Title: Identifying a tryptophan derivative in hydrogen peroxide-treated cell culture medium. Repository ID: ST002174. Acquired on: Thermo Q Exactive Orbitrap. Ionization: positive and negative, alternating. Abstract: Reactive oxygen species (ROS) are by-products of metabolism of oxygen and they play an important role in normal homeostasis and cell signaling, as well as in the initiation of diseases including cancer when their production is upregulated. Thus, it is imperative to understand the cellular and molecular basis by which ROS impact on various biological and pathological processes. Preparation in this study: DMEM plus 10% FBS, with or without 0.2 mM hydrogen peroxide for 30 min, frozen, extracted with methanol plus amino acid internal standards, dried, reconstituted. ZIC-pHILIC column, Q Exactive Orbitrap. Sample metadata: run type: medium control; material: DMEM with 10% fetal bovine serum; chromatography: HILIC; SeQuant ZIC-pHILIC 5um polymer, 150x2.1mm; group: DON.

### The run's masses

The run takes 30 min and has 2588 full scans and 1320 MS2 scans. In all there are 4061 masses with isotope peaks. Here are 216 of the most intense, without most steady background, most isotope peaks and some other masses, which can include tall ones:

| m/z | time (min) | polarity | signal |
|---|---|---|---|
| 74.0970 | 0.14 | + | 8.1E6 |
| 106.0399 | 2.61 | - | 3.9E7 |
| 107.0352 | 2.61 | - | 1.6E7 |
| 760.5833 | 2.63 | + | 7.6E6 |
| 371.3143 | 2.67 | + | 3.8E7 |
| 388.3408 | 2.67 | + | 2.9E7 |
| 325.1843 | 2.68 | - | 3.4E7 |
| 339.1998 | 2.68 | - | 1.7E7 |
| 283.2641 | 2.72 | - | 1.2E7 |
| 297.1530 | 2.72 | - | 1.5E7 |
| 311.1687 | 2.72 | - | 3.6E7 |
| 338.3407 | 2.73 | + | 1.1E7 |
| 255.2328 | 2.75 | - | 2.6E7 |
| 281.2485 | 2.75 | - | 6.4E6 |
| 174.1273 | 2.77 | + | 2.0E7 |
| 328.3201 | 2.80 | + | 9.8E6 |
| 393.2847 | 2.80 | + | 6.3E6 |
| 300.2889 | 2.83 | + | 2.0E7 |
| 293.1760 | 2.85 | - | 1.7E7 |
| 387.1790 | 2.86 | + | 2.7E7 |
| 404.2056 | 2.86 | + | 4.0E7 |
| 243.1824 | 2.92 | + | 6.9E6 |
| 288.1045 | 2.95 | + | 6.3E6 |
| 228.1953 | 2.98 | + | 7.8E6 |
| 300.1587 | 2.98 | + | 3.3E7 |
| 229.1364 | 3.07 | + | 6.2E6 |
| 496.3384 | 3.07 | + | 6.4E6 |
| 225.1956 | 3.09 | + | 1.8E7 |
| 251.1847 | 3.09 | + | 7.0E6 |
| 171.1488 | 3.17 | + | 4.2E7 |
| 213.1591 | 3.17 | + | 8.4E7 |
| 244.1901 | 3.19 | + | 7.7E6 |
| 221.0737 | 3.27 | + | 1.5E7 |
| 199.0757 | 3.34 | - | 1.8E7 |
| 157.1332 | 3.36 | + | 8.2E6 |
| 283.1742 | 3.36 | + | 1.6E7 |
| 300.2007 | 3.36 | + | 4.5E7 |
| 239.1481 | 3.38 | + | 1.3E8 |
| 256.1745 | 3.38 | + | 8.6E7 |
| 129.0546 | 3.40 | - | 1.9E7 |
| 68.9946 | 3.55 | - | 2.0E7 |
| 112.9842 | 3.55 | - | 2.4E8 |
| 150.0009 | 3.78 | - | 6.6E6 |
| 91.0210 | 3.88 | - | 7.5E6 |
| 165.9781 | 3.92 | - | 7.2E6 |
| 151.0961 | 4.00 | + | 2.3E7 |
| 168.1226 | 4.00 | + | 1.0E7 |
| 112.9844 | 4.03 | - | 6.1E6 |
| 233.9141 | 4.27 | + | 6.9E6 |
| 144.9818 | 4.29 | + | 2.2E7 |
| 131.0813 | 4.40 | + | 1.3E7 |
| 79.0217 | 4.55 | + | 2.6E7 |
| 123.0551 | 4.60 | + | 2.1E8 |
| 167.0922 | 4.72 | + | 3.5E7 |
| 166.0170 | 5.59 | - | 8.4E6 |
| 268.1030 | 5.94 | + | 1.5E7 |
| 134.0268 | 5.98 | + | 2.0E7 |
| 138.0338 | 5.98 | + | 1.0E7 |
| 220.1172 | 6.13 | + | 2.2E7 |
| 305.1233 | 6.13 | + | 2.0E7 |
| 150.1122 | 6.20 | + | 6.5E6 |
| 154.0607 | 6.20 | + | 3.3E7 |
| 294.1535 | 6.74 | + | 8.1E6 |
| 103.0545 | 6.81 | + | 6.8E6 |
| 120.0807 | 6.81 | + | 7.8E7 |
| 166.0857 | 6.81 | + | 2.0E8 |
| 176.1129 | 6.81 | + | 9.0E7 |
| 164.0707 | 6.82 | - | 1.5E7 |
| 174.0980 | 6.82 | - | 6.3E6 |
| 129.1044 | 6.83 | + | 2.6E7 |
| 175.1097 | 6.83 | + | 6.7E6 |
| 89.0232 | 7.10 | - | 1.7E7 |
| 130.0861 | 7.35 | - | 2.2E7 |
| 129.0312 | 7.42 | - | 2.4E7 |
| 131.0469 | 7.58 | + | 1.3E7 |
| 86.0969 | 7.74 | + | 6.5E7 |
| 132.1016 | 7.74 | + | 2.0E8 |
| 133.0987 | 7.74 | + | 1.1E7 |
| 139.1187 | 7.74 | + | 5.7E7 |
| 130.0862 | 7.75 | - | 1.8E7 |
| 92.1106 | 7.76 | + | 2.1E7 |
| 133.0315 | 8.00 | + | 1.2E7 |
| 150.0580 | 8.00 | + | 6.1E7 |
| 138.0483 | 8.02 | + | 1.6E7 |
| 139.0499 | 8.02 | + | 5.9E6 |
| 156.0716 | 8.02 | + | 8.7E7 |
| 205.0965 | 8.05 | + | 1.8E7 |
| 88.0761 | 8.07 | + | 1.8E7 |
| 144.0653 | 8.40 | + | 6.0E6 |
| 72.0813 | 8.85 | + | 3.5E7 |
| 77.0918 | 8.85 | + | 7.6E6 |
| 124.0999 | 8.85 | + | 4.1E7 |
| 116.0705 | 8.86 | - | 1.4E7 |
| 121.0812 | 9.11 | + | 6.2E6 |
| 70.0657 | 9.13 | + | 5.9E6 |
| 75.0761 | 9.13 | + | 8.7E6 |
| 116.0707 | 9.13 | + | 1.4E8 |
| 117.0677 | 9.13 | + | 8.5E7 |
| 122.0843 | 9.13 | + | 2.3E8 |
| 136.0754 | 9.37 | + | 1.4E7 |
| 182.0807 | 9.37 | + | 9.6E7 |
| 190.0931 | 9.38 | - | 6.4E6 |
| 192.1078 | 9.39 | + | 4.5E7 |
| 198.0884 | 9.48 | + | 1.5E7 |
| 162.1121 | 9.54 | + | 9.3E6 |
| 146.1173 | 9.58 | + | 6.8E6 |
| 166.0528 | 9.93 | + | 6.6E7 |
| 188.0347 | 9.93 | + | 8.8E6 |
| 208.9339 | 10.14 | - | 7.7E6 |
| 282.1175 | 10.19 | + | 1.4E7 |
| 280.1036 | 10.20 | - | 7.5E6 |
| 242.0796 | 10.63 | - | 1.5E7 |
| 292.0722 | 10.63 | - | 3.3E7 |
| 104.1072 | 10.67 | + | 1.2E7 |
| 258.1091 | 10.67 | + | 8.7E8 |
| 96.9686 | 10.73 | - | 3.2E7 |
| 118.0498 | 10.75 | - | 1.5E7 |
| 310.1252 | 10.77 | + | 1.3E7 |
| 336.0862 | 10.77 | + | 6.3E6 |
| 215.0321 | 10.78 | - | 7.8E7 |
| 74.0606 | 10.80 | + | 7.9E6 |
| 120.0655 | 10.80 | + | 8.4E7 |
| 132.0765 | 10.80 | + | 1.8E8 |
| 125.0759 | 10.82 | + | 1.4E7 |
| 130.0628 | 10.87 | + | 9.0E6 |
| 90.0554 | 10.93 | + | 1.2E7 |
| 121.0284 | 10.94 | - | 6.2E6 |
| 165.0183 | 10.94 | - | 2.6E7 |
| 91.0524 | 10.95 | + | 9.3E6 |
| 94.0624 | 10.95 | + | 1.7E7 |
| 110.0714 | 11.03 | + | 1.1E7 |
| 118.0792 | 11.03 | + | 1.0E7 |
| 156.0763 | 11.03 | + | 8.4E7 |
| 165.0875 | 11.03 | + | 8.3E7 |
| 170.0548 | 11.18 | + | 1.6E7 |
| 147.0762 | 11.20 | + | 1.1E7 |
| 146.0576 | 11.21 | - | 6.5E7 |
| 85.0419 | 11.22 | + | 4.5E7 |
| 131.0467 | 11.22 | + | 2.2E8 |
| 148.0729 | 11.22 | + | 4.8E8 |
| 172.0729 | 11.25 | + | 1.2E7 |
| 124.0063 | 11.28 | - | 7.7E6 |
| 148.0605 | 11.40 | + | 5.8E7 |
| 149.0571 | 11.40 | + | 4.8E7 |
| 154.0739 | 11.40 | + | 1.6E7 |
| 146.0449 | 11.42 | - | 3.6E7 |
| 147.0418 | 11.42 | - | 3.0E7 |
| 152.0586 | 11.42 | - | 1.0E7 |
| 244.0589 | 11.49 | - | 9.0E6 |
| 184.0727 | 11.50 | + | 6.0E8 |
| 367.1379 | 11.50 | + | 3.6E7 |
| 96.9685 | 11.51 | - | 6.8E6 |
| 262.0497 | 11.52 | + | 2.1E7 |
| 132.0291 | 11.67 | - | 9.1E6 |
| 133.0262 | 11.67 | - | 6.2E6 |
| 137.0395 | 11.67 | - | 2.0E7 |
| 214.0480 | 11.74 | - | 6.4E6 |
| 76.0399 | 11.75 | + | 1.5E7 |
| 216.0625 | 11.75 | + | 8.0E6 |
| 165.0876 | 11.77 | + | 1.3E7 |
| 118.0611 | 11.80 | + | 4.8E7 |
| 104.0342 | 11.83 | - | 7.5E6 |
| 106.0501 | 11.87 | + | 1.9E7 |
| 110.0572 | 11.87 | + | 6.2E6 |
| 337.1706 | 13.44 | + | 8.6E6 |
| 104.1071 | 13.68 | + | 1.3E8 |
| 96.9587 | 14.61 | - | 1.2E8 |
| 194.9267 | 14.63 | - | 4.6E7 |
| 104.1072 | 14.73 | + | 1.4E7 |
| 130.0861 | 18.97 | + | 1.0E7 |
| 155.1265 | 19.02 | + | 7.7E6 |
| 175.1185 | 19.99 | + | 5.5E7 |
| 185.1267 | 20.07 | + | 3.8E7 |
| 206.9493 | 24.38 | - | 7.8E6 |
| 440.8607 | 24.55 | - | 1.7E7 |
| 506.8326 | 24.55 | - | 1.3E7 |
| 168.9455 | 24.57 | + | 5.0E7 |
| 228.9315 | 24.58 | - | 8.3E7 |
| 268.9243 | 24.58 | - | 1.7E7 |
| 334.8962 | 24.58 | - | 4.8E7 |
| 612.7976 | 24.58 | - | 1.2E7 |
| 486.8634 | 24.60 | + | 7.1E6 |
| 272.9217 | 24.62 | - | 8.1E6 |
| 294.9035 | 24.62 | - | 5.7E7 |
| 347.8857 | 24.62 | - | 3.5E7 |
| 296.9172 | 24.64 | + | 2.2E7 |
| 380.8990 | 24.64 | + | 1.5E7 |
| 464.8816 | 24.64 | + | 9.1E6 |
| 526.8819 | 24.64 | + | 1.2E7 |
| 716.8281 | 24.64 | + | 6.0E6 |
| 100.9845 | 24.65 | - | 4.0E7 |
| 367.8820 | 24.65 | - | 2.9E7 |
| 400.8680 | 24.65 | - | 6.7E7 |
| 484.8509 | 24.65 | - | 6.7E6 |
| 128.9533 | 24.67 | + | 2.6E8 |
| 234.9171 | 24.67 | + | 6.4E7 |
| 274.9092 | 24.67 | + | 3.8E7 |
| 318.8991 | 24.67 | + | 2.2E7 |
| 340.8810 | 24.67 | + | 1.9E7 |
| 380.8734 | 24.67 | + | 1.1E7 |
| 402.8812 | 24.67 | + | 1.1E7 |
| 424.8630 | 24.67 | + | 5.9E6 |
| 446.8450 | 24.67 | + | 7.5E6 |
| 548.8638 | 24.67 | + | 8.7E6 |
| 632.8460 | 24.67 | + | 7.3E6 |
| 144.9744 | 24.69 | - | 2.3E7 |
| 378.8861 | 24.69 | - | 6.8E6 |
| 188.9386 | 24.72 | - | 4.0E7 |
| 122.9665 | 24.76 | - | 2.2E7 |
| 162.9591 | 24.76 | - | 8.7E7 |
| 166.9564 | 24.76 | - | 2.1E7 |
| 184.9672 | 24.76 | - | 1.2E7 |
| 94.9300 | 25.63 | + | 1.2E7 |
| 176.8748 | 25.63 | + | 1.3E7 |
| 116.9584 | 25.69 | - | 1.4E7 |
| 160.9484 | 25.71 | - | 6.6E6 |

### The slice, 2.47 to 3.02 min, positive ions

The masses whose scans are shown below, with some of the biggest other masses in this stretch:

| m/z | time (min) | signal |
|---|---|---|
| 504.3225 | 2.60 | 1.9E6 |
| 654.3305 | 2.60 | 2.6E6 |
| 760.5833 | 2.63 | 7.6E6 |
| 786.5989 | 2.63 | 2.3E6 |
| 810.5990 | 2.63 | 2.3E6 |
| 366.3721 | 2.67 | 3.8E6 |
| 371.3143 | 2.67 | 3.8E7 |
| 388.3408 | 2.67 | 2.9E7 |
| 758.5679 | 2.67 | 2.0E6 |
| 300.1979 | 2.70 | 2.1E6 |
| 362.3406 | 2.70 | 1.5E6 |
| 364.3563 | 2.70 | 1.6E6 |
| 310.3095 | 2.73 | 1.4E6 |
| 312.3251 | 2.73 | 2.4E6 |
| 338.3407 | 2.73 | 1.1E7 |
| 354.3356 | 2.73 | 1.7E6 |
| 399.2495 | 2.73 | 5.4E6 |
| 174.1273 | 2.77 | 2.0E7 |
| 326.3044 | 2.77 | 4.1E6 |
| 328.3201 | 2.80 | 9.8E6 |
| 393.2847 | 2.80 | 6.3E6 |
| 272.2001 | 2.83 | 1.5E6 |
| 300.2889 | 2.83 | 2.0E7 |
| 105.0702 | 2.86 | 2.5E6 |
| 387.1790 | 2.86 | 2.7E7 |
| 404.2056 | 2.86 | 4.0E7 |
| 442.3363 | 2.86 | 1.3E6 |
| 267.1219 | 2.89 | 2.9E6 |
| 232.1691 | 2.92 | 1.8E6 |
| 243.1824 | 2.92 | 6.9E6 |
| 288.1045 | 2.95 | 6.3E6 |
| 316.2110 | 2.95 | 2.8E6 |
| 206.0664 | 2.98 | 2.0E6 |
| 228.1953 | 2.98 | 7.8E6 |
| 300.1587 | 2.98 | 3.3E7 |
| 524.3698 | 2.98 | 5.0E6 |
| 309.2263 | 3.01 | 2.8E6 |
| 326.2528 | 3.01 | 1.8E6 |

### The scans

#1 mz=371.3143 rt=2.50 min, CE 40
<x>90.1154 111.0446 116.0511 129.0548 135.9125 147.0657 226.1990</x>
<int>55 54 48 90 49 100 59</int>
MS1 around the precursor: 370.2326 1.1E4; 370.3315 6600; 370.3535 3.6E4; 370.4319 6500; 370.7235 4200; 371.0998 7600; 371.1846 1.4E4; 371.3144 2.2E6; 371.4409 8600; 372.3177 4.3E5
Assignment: Ion formula C22H43O4+; adduct and structure open. Confidence 0.94.
Peak formulas, by exact mass:
111.0446 C6H7O2+
129.0548 C6H9O3+
147.0657 C6H11O4+

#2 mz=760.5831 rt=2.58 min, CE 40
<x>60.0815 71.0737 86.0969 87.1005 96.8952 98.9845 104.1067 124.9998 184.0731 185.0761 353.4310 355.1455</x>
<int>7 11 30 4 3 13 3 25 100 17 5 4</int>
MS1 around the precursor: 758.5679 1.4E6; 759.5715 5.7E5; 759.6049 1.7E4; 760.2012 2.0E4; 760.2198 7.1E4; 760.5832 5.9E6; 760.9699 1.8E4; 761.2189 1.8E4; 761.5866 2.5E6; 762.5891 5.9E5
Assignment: Lipid: PC 34:1 (C42H82NO8P, [M+H]+).
Peak formulas, by exact mass:
60.0815 C3H10N+
86.0969 C5H12N+
98.9845 H4O4P+
124.9998 C2H6O4P+
184.0731 C5H15NO4P+

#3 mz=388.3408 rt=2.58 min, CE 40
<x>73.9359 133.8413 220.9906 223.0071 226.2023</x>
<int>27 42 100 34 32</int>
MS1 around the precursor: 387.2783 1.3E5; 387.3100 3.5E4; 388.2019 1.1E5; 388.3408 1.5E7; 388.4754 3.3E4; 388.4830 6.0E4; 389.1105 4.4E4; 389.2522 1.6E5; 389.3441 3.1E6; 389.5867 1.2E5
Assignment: Ion formula probably C22H46NO4+. Another ion of the same compound would help confirm this. Some main peaks are unassigned, so the spectrum may be mixed.

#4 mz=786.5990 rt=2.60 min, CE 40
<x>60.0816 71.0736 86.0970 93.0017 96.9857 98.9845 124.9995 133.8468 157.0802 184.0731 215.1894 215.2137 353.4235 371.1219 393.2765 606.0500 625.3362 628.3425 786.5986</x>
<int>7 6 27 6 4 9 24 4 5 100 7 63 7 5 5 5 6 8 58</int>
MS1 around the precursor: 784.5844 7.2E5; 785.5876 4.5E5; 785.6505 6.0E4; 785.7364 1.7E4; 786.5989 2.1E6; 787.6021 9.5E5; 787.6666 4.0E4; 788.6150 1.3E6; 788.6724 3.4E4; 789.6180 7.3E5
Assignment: Level 3: PC 36:2 | C44H84NO8P | [M+H]+.
Peak formulas, by exact mass:
60.0816 C3H10N+
86.0970 C5H12N+
98.9845 H4O4P+
124.9995 C2H6O4P+
184.0731 C5H15NO4P+
786.5986 C44H85NO8P+ precursor

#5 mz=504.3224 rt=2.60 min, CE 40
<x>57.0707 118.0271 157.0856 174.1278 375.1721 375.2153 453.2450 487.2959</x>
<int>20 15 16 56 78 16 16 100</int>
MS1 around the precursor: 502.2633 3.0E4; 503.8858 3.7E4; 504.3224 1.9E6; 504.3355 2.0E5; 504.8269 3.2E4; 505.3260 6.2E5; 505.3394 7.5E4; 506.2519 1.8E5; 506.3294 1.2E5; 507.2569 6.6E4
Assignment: Candidate ion formulas, none certain: C31H42N3O3+, score 0.10.

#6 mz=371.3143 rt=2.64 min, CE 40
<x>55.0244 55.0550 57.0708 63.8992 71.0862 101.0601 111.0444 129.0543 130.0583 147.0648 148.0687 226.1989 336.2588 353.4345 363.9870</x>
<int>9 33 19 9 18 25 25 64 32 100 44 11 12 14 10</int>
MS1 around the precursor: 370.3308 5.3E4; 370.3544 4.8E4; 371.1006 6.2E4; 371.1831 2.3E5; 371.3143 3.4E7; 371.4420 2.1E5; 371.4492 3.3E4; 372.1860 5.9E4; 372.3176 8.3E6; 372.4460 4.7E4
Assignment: [M+H]+ of C22H42O4, probably Di(2-ethylhexyl) adipate, CCCCC(CC)COC(=O)CCCCC(=O)OCC(CC)CCCC. Confidence 0.83. Likely class: Fatty Acyls.
Chance of each structure for C22H42O4 [M+H]+:
Di(2-ethylhexyl) adipate, CCCCC(CC)COC(=O)CCCCC(=O)OCC(CC)CCCC 0.83
other 0.17
Peak formulas, by exact mass:
55.0550 C4H7+
57.0708 C4H9+ from *CCCC
71.0862 C5H11+
101.0601 C5H9O2+
111.0444 C6H7O2+
129.0543 C6H9O3+
147.0648 C6H11O4+

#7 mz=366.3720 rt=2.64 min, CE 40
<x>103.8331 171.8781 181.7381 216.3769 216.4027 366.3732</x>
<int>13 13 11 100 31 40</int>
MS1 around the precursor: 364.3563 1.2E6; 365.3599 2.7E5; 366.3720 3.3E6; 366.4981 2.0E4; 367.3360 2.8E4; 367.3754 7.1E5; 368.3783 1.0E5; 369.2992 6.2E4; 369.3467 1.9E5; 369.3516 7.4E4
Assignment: Ion formula probably C24H48NO+. A better scan would help confirm this. Some main peaks are unassigned, so the spectrum may be mixed.

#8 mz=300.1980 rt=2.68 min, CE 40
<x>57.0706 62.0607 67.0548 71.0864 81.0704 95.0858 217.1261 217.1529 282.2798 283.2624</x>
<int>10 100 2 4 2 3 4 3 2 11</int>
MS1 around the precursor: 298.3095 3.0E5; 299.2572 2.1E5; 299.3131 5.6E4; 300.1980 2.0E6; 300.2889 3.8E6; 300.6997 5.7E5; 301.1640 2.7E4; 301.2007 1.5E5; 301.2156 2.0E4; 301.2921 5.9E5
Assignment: Reads as multiply charged ion. Another ion of the same compound would help confirm this. Confidence 0.90. The spectrum may be mixed.

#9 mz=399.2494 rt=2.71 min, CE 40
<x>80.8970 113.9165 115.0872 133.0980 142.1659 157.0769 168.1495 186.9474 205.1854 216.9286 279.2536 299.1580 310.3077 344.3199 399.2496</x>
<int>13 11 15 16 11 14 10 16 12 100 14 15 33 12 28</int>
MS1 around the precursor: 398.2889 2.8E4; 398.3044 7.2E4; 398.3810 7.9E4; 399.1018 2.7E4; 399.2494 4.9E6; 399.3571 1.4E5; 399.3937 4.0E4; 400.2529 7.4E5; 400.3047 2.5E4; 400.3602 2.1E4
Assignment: Not annotated.

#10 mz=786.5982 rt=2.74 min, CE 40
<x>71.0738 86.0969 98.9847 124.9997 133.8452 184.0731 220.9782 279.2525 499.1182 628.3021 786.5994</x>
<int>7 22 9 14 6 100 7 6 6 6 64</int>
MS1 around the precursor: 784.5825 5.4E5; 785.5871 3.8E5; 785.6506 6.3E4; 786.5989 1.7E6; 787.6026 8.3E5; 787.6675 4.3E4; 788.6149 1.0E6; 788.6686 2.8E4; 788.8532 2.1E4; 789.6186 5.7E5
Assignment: Fragments are those of a phosphatidylcholine. Mass fits PC 36:2, C44H84NO8P, as [M+H]+.
Peak formulas, by exact mass:
86.0969 C5H12N+
98.9847 H4O4P+
124.9997 C2H6O4P+
184.0731 C5H15NO4P+
786.5994 C44H85NO8P+ precursor

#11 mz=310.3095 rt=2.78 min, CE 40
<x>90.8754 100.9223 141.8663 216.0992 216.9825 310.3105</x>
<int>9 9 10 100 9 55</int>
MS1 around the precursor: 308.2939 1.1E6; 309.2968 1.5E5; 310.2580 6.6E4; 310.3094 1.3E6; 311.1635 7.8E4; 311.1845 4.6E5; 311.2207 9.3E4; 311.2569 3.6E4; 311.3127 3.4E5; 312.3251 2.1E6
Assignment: Ion formula probably C20H40NO+. Some main peaks are unassigned, so the spectrum may be mixed.

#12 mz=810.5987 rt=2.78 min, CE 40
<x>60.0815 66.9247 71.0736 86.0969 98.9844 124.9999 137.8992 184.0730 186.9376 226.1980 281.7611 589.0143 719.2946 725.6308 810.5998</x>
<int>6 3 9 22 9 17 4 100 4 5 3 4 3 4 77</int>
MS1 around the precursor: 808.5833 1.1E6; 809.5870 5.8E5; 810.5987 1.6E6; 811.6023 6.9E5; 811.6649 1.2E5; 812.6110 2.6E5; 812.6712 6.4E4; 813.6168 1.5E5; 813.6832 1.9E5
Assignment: Level 3: PC 38:4 | C46H84NO8P | [M+H]+. Only the total of carbons and double bonds is known.
Peak formulas, by exact mass:
60.0815 C3H10N+
86.0969 C5H12N+
98.9844 H4O4P+
124.9999 C2H6O4P+
184.0730 C5H15NO4P+
810.5998 C46H85NO8P+ precursor

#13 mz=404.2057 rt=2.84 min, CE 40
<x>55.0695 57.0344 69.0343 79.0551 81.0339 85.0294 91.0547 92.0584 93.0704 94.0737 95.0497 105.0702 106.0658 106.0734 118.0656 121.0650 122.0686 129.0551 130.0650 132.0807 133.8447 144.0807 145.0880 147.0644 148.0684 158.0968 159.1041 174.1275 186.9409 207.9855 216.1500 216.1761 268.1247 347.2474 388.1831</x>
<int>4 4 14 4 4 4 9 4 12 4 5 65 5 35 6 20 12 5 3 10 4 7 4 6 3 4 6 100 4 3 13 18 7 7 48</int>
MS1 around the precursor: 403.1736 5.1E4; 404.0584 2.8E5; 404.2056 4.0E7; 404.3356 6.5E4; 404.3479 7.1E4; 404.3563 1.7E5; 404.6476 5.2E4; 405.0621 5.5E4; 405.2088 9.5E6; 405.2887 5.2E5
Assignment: Ion formula C22H30NO6+; adduct and structure open. Another ion of the same compound would help confirm this. Confidence 0.97.
Peak formulas, by exact mass:
69.0343 C4H5O+
79.0551 C6H7+
91.0547 C7H7+
93.0704 C7H9+
95.0497 C6H7O+
105.0702 C8H9+
121.0650 C8H9O+
129.0551 C6H9O3+
174.1275 C12H16N+
216.1761 C15H22N+ (loss of C7H8O6)

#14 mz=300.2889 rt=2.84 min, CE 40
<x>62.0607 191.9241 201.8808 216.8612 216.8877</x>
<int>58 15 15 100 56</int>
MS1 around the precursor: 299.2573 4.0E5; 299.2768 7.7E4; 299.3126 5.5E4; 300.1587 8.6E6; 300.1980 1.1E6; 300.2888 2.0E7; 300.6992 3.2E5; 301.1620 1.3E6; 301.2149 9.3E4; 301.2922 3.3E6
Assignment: Fragments are those of a N-acylethanolamine. Mass fits NAE 16:0, C18H37NO2, as [M+H]+.
Peak formulas, by exact mass:
62.0607 C2H8NO+

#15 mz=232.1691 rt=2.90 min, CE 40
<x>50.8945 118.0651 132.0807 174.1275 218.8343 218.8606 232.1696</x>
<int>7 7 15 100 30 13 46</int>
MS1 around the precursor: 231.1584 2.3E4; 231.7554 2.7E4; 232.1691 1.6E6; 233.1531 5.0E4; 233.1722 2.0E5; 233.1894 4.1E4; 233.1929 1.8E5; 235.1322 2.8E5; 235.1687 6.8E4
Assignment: C15H22NO+; most likely C15H21NO as [M+H]+. No structure assigned. Confidence 0.85.
Peak formulas, by exact mass:
118.0651 C8H8N+ (loss of C7H14O)
132.0807 C9H10N+ (loss of C6H12O)
174.1275 C12H16N+ (loss of C3H6O)
232.1696 C15H22NO+ precursor

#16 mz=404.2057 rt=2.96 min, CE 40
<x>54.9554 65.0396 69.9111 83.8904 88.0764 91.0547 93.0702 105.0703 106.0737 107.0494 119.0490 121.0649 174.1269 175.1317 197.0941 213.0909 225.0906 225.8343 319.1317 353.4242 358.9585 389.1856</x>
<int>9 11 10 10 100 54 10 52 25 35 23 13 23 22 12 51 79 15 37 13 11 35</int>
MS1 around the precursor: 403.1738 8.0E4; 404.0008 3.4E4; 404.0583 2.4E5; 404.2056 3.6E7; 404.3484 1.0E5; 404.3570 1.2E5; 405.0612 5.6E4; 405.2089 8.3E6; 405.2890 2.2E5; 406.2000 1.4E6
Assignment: Ion formula C22H30NO6+; adduct and structure open. Another ion of the same compound would help confirm this. Confidence 0.95.
Peak formulas, by exact mass:
65.0396 C5H5+
91.0547 C7H7+
93.0702 C7H9+
105.0703 C8H9+
107.0494 C7H7O+
119.0490 C8H7O+
121.0649 C8H9O+
213.0909 C14H13O2+ (loss of C8H17NO4)
389.1856 C21H27NO6+•

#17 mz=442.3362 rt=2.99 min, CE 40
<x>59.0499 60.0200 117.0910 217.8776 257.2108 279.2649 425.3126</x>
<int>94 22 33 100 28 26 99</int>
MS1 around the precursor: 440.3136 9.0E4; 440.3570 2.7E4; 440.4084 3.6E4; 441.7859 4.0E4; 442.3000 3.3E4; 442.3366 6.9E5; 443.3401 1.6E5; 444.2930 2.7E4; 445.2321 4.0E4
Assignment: Ion formula probably C21H48NO8+. Confidence 0.55.
Peak formulas, by exact mass:
59.0499 C3H7O+
117.0910 C6H13O2+
425.3126 C21H45O8+ (loss of NH3)

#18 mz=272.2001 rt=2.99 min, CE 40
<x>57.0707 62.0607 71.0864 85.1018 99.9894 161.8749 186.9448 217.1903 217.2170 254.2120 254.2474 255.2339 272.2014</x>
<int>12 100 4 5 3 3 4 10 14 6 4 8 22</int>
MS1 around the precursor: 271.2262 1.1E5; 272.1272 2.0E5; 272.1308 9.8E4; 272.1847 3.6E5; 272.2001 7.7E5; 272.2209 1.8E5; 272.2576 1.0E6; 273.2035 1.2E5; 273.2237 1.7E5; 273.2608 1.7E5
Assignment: Candidate ion formulas, none certain: C18H26NO+, score 0.64. The first would be C18H25NO as [M+H]+. Assuming C18H26NO+: peaks explained: 85.1018 C6H13+, 71.0864 C5H11+, 62.0607 C2H8NO+, 57.0707 C4H9+. The spectrum may be mixed.

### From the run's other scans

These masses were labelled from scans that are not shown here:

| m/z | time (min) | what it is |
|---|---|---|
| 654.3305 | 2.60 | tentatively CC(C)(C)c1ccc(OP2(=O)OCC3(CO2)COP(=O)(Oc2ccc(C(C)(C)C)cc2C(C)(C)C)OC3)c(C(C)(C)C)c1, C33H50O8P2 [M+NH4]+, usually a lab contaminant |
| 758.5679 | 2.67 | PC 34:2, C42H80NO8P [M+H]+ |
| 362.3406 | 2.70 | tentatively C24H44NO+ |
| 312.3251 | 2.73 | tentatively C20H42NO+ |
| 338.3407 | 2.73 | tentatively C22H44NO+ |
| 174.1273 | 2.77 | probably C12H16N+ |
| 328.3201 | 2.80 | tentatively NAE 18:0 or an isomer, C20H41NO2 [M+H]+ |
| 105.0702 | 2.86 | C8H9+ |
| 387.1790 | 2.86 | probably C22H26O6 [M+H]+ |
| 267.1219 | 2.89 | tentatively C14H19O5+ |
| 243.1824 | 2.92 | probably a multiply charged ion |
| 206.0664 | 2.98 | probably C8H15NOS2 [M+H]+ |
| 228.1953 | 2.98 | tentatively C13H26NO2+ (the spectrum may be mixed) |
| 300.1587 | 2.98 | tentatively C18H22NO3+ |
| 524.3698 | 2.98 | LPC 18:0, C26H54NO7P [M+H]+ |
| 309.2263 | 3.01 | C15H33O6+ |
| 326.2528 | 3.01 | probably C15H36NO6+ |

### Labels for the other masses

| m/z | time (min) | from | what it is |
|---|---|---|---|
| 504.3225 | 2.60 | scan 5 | unknown |
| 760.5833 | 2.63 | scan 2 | PC 34:1, C42H82NO8P [M+H]+ |
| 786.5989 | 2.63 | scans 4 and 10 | PC 36:2, C44H84NO8P [M+H]+ |
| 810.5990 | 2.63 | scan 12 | PC 38:4, C46H84NO8P [M+H]+ |
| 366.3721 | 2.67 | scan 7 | tentatively C24H48NO+ (the spectrum may be mixed) |
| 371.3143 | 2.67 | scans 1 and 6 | likely Di(2-ethylhexyl) adipate, C22H42O4 [M+H]+, usually a lab contaminant |
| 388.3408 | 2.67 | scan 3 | tentatively C22H46NO4+ (the spectrum may be mixed) |
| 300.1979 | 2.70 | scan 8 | probably a multiply charged ion |
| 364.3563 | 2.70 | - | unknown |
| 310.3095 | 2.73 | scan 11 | tentatively C20H40NO+ (the spectrum may be mixed) |
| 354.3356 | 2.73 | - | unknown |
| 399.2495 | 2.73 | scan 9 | unknown |
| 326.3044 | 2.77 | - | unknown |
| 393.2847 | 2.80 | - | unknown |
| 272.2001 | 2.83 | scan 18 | unknown |
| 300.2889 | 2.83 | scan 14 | NAE 16:0, C18H37NO2 [M+H]+ |
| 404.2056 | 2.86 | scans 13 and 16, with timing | probably [M+NH4]+ of the molecule that gives 387.1790 (C22H26O6) |
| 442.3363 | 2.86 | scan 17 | tentatively C21H48NO8+ |
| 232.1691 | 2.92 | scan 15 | probably C15H21NO [M+H]+ |
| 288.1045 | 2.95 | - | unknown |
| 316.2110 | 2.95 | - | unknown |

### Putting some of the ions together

- At 2.86 min, 2 masses probably come from one molecule, C22H26O6: 387.1790 [M+H]+ and 404.2056 [M+NH4]+.